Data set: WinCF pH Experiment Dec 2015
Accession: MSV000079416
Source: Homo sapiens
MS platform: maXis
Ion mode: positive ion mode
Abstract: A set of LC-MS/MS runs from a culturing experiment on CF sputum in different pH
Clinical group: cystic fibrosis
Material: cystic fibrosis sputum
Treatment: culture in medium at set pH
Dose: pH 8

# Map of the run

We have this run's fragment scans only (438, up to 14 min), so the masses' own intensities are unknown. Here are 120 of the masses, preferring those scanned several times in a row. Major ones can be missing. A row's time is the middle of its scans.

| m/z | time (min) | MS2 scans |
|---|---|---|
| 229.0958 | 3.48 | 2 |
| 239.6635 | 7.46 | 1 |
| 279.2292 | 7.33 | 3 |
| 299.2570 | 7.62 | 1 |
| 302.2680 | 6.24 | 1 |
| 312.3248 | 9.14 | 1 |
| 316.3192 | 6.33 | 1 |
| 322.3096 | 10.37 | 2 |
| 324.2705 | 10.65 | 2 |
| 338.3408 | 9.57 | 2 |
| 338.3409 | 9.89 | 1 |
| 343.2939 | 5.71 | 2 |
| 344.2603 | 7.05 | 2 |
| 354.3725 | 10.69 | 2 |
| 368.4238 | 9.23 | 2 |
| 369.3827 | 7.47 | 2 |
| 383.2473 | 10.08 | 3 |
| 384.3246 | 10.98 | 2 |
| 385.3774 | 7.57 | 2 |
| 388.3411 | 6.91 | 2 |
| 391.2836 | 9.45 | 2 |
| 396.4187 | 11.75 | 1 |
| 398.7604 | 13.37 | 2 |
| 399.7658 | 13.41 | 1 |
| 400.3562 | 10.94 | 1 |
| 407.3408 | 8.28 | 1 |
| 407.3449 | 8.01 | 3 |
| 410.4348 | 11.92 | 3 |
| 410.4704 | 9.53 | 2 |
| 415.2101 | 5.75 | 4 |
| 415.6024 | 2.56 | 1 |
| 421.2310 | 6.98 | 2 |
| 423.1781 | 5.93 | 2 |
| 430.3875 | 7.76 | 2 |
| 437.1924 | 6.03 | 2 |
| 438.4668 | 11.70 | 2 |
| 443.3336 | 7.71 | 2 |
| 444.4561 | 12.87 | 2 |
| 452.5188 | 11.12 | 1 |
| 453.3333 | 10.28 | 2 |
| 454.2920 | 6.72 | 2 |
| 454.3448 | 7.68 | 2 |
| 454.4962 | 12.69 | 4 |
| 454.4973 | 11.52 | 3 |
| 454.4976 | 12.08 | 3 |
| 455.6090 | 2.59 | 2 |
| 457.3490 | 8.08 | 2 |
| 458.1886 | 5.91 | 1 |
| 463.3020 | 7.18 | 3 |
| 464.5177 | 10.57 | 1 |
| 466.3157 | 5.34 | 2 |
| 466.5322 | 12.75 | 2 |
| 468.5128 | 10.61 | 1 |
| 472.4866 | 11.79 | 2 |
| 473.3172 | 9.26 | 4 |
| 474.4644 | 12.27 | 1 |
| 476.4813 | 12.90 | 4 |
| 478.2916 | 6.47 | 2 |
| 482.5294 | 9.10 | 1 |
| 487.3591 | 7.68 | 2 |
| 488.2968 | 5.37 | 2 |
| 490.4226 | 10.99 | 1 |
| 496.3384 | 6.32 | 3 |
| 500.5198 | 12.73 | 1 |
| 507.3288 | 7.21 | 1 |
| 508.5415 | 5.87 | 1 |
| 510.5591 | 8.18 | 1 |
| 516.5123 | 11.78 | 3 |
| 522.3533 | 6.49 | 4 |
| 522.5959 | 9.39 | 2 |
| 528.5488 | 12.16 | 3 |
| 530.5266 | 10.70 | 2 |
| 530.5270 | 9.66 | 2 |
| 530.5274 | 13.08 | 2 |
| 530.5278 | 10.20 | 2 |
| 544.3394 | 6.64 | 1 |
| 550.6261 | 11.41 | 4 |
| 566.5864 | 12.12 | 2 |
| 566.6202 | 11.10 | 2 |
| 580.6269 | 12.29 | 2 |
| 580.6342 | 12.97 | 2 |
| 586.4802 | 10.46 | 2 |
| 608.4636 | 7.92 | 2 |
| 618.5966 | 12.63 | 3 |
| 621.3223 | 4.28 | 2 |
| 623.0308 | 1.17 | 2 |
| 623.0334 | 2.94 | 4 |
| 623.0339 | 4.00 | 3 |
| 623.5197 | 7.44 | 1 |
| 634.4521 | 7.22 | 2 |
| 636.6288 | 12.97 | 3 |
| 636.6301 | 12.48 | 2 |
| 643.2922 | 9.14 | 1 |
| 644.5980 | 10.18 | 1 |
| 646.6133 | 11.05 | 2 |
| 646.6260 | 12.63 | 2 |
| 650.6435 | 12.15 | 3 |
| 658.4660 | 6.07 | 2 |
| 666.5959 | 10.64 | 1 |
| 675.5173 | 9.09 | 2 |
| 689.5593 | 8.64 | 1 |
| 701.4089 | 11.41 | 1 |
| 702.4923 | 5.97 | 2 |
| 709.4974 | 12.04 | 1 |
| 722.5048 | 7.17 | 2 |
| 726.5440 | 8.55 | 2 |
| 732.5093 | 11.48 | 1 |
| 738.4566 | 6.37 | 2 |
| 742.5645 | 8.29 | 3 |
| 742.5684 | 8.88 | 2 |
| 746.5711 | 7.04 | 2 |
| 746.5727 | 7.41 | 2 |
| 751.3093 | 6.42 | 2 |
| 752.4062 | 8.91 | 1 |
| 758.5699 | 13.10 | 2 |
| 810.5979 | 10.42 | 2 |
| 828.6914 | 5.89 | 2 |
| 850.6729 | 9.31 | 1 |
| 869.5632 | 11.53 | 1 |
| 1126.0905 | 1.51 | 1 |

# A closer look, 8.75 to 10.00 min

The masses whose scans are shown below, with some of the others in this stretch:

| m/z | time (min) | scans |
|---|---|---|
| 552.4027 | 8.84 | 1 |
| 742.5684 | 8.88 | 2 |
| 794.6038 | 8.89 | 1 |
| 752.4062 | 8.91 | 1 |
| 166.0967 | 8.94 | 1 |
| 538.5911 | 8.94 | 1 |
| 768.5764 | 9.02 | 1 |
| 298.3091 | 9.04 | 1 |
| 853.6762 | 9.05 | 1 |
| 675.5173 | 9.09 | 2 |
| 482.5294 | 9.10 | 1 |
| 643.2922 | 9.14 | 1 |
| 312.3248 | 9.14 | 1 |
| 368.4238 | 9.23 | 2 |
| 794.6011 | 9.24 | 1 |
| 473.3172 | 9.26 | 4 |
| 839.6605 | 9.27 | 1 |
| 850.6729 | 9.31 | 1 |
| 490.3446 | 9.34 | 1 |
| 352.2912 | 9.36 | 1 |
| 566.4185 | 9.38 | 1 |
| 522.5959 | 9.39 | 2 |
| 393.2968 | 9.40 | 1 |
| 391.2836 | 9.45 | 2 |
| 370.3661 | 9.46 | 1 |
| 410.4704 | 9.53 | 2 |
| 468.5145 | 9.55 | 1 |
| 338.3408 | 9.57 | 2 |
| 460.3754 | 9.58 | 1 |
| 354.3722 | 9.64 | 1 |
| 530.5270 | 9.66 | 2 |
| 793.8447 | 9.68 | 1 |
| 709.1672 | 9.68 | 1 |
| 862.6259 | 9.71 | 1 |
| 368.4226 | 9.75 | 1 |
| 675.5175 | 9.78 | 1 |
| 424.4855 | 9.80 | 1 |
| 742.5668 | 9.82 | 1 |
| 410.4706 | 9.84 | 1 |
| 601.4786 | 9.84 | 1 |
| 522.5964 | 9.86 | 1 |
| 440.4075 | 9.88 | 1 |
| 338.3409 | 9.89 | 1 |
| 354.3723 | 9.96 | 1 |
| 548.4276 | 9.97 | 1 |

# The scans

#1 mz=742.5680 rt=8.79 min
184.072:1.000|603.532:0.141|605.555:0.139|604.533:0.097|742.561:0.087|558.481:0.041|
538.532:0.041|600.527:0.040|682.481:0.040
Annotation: Ion C42H81NO7P+, likely [M+H]+ of C42H80NO7P; structure open. This scan alone may not settle the call.
Assigned peaks: 603.532 C39H71O4+ | 538.532 C38H68N+

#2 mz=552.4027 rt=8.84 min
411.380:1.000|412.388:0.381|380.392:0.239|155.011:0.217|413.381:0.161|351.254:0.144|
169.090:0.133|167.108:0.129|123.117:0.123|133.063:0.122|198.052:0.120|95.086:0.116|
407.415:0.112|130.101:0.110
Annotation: Best ion formula, uncertain: C28H59NO7P+. This scan alone may not settle the call.
Assigned peaks: 411.380 C26H51O3+ | 198.052 C5H13NO5P+ | 155.011 C3H8O5P+ | 133.063 C9H9O+ | 123.117 C9H15+ | 95.086 C7H11+

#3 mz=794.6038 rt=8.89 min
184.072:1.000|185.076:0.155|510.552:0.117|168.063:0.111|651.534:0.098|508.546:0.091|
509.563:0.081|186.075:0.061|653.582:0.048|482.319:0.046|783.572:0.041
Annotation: Likely the lipid PC O-38:5 (C46H84NO7P, [M+H]+).
Assigned peaks: 653.582 C44H77O3+ | 509.563 C35H73O+ | 508.546 C34H70NO+ | 482.319 C23H49NO7P+

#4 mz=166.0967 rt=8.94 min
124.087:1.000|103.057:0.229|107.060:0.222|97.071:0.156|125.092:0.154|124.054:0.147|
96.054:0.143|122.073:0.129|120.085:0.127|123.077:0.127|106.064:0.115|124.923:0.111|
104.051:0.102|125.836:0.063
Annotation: Ion C8H12N3O+, likely [M+H]+ of C8H11N3O; structure open.

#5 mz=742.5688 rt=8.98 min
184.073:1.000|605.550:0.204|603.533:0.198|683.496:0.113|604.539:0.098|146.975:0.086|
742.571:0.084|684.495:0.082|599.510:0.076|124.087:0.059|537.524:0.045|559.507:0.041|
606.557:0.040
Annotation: Likely the lipid PC O-34:3 (C42H80NO7P, [M+H]+). This scan alone may not settle the call.
Assigned peaks: 742.571 precursor | 684.495 C38H71NO7P+ | 683.496 C39H72O7P+ | 606.557 C35H77NO4P+ | 605.550 C39H73O4+ | 603.533 C39H71O4+ | 559.507 C37H67O3+

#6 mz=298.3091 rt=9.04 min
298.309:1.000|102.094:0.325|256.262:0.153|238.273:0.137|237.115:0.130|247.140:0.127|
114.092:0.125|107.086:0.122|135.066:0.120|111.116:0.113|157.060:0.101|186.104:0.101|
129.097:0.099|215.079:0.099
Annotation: Best ion formula, uncertain: C19H40NO+.

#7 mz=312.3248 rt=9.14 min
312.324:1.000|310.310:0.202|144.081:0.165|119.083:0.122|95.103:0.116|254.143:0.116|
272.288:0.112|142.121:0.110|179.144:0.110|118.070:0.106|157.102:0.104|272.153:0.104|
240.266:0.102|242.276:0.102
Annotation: Best ion formula, uncertain: C20H42NO+.

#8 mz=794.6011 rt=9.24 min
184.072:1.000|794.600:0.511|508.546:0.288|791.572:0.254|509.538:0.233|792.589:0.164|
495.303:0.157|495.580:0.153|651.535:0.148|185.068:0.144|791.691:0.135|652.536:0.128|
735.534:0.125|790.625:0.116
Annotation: Likely the lipid PC O-38:5 (C46H84NO7P, [M+H]+).
Assigned peaks: 794.600 precursor | 735.534 C43H76O7P+ | 651.535 C43H71O4+ | 508.546 C34H70NO+ | 185.068 C8H11NO4+•

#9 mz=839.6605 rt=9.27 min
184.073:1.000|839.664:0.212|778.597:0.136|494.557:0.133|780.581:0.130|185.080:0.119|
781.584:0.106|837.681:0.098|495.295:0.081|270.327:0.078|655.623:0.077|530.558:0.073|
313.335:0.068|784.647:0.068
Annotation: Likely the lipid PC O-40:5 (C48H88NO7P, [M+NH4]+).
Assigned peaks: 839.664 precursor | 781.584 C44H82N2O7P+ | 778.597 C45H83N2O6P+• | 185.080 C9H13O4+

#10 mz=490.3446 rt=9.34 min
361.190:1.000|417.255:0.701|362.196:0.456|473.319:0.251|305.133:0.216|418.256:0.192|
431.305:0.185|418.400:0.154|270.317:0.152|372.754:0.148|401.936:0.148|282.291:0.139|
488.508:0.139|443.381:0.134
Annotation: Mass differences fit NH3 to 473.319.

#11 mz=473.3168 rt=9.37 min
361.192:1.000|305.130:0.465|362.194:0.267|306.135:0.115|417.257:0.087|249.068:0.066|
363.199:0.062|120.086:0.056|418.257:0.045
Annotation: Ion C29H46O3P+, likely [M+H]+ of C29H45O3P; structure open.
Assigned peaks: 361.192 C21H30O3P+ | 305.130 C17H22O3P+
Chance of each structure for C29H45O3P [M+H]+: 0.25 CC(C)(C)c1ccc(OP(C)(=O)Oc2ccc(C(C)(C)C)cc2C(C)(C)C)c(C(C)(C)C)c1 | 0.14 bis(2,4-ditert-butylphenyl) methyl phosphite, COP(Oc1ccc(C(C)(C)C)cc1C(C)(C)C)Oc1ccc(C(C)(C)C)cc1C(C)(C)C | 0.11 Cc1cc(C(C)(C)C)c(OP(O)Oc2ccc(C(C)(C)C)cc2C(C)(C)C)c(C(C)(C)C)c1 | 0.50 something else

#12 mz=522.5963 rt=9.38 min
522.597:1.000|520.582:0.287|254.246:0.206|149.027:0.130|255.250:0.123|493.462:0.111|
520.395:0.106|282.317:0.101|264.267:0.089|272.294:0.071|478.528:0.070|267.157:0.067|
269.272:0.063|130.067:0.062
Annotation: Best ion formula, uncertain: C36H76N+.

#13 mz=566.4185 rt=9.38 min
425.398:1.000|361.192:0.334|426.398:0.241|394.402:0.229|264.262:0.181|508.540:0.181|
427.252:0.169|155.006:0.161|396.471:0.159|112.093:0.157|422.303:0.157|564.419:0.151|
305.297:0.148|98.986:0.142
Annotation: Best ion formula, uncertain: C29H61NO7P+. This scan alone may not settle the call.

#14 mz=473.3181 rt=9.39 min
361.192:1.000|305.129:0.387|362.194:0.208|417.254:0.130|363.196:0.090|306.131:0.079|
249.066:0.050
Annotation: Ion C29H46O3P+, likely [M+H]+ of C29H45O3P; structure open. Likely class: Benzene and substituted derivatives.
Assigned peaks: 417.254 C25H38O3P+ | 361.192 C21H30O3P+ | 305.129 C17H22O3P+ | 249.066 C13H14O3P+
Chance of each structure for C29H45O3P [M+H]+: 0.25 CC(C)(C)c1ccc(OP(C)(=O)Oc2ccc(C(C)(C)C)cc2C(C)(C)C)c(C(C)(C)C)c1 | 0.14 bis(2,4-ditert-butylphenyl) methyl phosphite, COP(Oc1ccc(C(C)(C)C)cc1C(C)(C)C)Oc1ccc(C(C)(C)C)cc1C(C)(C)C | 0.11 Cc1cc(C(C)(C)C)c(OP(O)Oc2ccc(C(C)(C)C)cc2C(C)(C)C)c(C(C)(C)C)c1 | 0.50 something else

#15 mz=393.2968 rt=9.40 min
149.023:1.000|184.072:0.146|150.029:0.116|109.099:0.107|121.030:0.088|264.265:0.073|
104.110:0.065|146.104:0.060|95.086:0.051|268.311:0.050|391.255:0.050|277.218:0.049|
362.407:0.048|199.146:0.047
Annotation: Best ion formula, uncertain: C24H41O4+.
Assigned peaks: 199.146 C15H19+ | 149.023 C8H5O3+ | 95.086 C7H11+

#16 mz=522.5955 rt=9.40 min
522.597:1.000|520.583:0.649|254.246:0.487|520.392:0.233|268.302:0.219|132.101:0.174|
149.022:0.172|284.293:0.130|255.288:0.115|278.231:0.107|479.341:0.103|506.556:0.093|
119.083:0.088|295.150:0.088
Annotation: Best ion formula, uncertain: C36H76N+.

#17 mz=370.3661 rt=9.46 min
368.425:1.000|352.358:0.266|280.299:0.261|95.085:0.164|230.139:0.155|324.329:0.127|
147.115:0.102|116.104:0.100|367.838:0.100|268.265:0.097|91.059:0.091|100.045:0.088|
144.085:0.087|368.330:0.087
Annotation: Best ion formula, uncertain: C23H48NO2+. Some main peaks are unassigned, so the spectrum may be mixed.

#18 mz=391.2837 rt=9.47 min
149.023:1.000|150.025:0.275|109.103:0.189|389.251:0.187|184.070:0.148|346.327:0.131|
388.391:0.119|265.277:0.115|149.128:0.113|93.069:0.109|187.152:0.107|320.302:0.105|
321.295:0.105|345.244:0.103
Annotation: Composition C24H39O4+; not identified further. This scan alone may not settle the call. Some main peaks are unassigned, so the spectrum may be mixed.

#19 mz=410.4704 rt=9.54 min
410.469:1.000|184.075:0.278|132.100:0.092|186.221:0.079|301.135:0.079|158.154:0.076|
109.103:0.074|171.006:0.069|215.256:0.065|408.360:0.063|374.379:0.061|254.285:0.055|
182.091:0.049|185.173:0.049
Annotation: Low-mass fragments fit 158.154 C9H20NO+.

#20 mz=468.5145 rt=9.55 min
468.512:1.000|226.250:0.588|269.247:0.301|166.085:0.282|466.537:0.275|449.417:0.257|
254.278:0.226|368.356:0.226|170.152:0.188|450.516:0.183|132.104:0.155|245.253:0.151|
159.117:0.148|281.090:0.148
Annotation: Low-mass fragments fit 159.117 C12H15+.

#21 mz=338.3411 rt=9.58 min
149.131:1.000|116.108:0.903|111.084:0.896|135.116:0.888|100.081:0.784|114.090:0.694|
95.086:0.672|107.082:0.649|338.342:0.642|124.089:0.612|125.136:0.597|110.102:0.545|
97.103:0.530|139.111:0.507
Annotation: Best ion formula, uncertain: C22H44NO+. This scan alone may not settle the call. Some main peaks are unassigned, so the spectrum may be mixed.

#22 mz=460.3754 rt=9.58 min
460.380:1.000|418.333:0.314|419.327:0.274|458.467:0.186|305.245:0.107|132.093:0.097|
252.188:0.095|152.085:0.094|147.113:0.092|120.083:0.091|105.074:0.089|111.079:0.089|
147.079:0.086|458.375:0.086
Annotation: Best ion formula, uncertain: C29H50NO3+. This scan alone may not settle the call.

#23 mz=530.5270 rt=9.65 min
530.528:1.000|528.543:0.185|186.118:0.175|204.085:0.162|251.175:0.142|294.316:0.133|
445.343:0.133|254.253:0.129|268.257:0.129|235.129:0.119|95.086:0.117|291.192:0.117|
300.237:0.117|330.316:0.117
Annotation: Best ion formula, uncertain: C36H68NO+. This scan alone may not settle the call. Some main peaks are unassigned, so the spectrum may be mixed.

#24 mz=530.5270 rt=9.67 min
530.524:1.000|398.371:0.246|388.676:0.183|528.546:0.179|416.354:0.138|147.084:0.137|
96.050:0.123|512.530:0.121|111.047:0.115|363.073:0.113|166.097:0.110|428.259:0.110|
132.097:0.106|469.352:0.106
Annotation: Best ion formula, uncertain: C36H68NO+. This scan alone may not settle the call. Some main peaks are unassigned, so the spectrum may be mixed.

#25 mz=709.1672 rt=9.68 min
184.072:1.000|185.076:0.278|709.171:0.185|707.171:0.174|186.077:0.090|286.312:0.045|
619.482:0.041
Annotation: Ranked ion formulas (unconfirmed): C30H33N2O18+ 0.11.

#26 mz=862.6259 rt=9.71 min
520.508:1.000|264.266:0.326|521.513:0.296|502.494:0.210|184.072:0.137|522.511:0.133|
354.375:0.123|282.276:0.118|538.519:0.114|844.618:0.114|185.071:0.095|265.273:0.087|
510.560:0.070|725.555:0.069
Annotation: C46H87NO13, [M+H]+: Hex2Cer 18:1;O2/16:0 or an isomer (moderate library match).
Assigned peaks: 538.519 C34H68NO3+ | 520.508 C34H66NO2+ | 502.494 C34H64NO+ | 282.276 C18H36NO+ | 264.266 C18H34N+

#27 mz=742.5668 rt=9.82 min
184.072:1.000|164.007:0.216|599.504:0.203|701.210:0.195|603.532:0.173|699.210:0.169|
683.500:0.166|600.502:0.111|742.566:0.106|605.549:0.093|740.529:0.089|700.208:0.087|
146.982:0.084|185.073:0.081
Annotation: Ion C42H81NO7P+, likely [M+H]+ of C42H80NO7P; structure open. Likely class: Glycerophospholipids.
Assigned peaks: 742.566 precursor | 683.500 C39H72O7P+ | 605.549 C39H73O4+ | 603.532 C39H71O4+ | 599.504 C39H67O4+

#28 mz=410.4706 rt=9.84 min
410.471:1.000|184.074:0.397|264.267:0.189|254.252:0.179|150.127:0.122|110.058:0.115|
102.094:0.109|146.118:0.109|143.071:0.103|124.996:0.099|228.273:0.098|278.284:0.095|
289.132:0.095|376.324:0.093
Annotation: Low-mass fragments fit 150.127 C10H16N+.

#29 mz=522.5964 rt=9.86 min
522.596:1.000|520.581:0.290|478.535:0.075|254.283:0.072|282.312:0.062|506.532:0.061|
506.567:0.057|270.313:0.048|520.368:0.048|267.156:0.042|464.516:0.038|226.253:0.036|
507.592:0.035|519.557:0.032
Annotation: Best ion formula, uncertain: C36H76N+.

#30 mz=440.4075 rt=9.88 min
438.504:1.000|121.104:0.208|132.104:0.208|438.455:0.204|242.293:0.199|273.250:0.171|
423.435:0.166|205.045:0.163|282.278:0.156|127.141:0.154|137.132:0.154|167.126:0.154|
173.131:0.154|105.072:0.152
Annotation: Best ion formula, uncertain: C27H54NO3+. This scan alone may not settle the call. Some main peaks are unassigned, so the spectrum may be mixed.

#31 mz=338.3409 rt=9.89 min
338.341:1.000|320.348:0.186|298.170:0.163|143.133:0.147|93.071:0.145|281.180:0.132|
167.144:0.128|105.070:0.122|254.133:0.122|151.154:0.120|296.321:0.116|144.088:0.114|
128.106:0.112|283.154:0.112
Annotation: Best ion formula, uncertain: C22H44NO+. This scan alone may not settle the call.

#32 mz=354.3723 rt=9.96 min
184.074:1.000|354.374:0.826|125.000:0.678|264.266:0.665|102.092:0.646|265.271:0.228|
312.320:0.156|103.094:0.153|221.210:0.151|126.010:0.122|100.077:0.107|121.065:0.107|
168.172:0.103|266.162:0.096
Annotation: Low-mass fragments fit 121.065 C8H9O+, 102.092 C5H12NO+.

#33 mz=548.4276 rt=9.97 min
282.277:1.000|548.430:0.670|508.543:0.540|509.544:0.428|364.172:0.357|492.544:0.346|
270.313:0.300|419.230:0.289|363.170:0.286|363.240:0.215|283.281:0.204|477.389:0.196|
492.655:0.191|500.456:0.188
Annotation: Best ion formula, uncertain: C33H58NO5+. Some main peaks are unassigned, so the spectrum may be mixed.

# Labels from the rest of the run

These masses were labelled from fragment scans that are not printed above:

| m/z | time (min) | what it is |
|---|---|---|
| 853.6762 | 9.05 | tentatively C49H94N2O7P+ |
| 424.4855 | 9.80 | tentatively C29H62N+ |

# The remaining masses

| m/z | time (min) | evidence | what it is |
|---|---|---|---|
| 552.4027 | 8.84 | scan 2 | tentatively C28H59NO7P+ |
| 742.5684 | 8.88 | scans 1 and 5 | likely PC O-34:3, C42H80NO7P [M+H]+ |
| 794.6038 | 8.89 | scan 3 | likely PC O-38:5, C46H84NO7P [M+H]+ |
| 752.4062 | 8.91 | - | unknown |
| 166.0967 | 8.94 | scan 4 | probably C8H11N3O [M+H]+ |
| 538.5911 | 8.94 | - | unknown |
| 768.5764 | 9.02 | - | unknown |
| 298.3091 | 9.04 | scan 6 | tentatively C19H40NO+ |
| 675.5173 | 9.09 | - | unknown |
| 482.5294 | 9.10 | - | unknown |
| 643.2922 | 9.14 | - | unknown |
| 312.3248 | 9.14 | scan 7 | tentatively C20H42NO+ |
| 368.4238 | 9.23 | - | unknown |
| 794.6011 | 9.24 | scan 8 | likely PC O-38:5, C46H84NO7P [M+H]+ |
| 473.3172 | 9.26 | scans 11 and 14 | probably C29H45O3P [M+H]+ |
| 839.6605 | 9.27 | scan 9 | likely PC O-40:5, C48H88NO7P [M+NH4]+ |
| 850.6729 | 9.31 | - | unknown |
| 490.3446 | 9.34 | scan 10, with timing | probably [M+NH4]+ of the molecule that gives 473.3172 (C29H45O3P) |
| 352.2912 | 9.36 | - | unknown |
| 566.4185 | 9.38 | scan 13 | tentatively C29H61NO7P+ |
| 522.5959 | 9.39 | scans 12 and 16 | tentatively C36H76N+ |
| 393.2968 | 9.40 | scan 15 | tentatively C24H41O4+ |
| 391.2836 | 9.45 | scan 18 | probably C24H39O4+ (the spectrum may be mixed) |
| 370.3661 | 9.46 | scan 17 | tentatively C23H48NO2+ (the spectrum may be mixed) |
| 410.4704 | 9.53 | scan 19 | unknown |
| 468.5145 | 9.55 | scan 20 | unknown |
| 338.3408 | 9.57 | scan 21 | tentatively C22H44NO+ (the spectrum may be mixed) |
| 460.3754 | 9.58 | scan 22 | tentatively C29H50NO3+ |
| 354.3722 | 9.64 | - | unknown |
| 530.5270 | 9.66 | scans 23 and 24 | tentatively C36H68NO+ (the spectrum may be mixed) |
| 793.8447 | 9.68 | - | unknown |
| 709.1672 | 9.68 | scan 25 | unknown |
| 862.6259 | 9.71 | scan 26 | tentatively Hex2Cer 18:1;O2/16:0 or an isomer, C46H87NO13 [M+H]+ |
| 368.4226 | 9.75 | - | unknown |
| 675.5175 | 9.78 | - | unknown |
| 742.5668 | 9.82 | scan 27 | probably C42H80NO7P [M+H]+ |
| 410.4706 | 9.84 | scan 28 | unknown |
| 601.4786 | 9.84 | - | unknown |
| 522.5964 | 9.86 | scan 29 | tentatively C36H76N+ |
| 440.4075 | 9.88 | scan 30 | tentatively C27H54NO3+ (the spectrum may be mixed) |
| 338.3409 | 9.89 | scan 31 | tentatively C22H44NO+ |
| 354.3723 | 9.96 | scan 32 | unknown |
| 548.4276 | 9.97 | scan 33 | tentatively C33H58NO5+ (the spectrum may be mixed) |

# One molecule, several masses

- At 9.26 min, 2 masses probably come from one molecule, C29H45O3P: 473.3172 [M+H]+ and 490.3446 [M+NH4]+.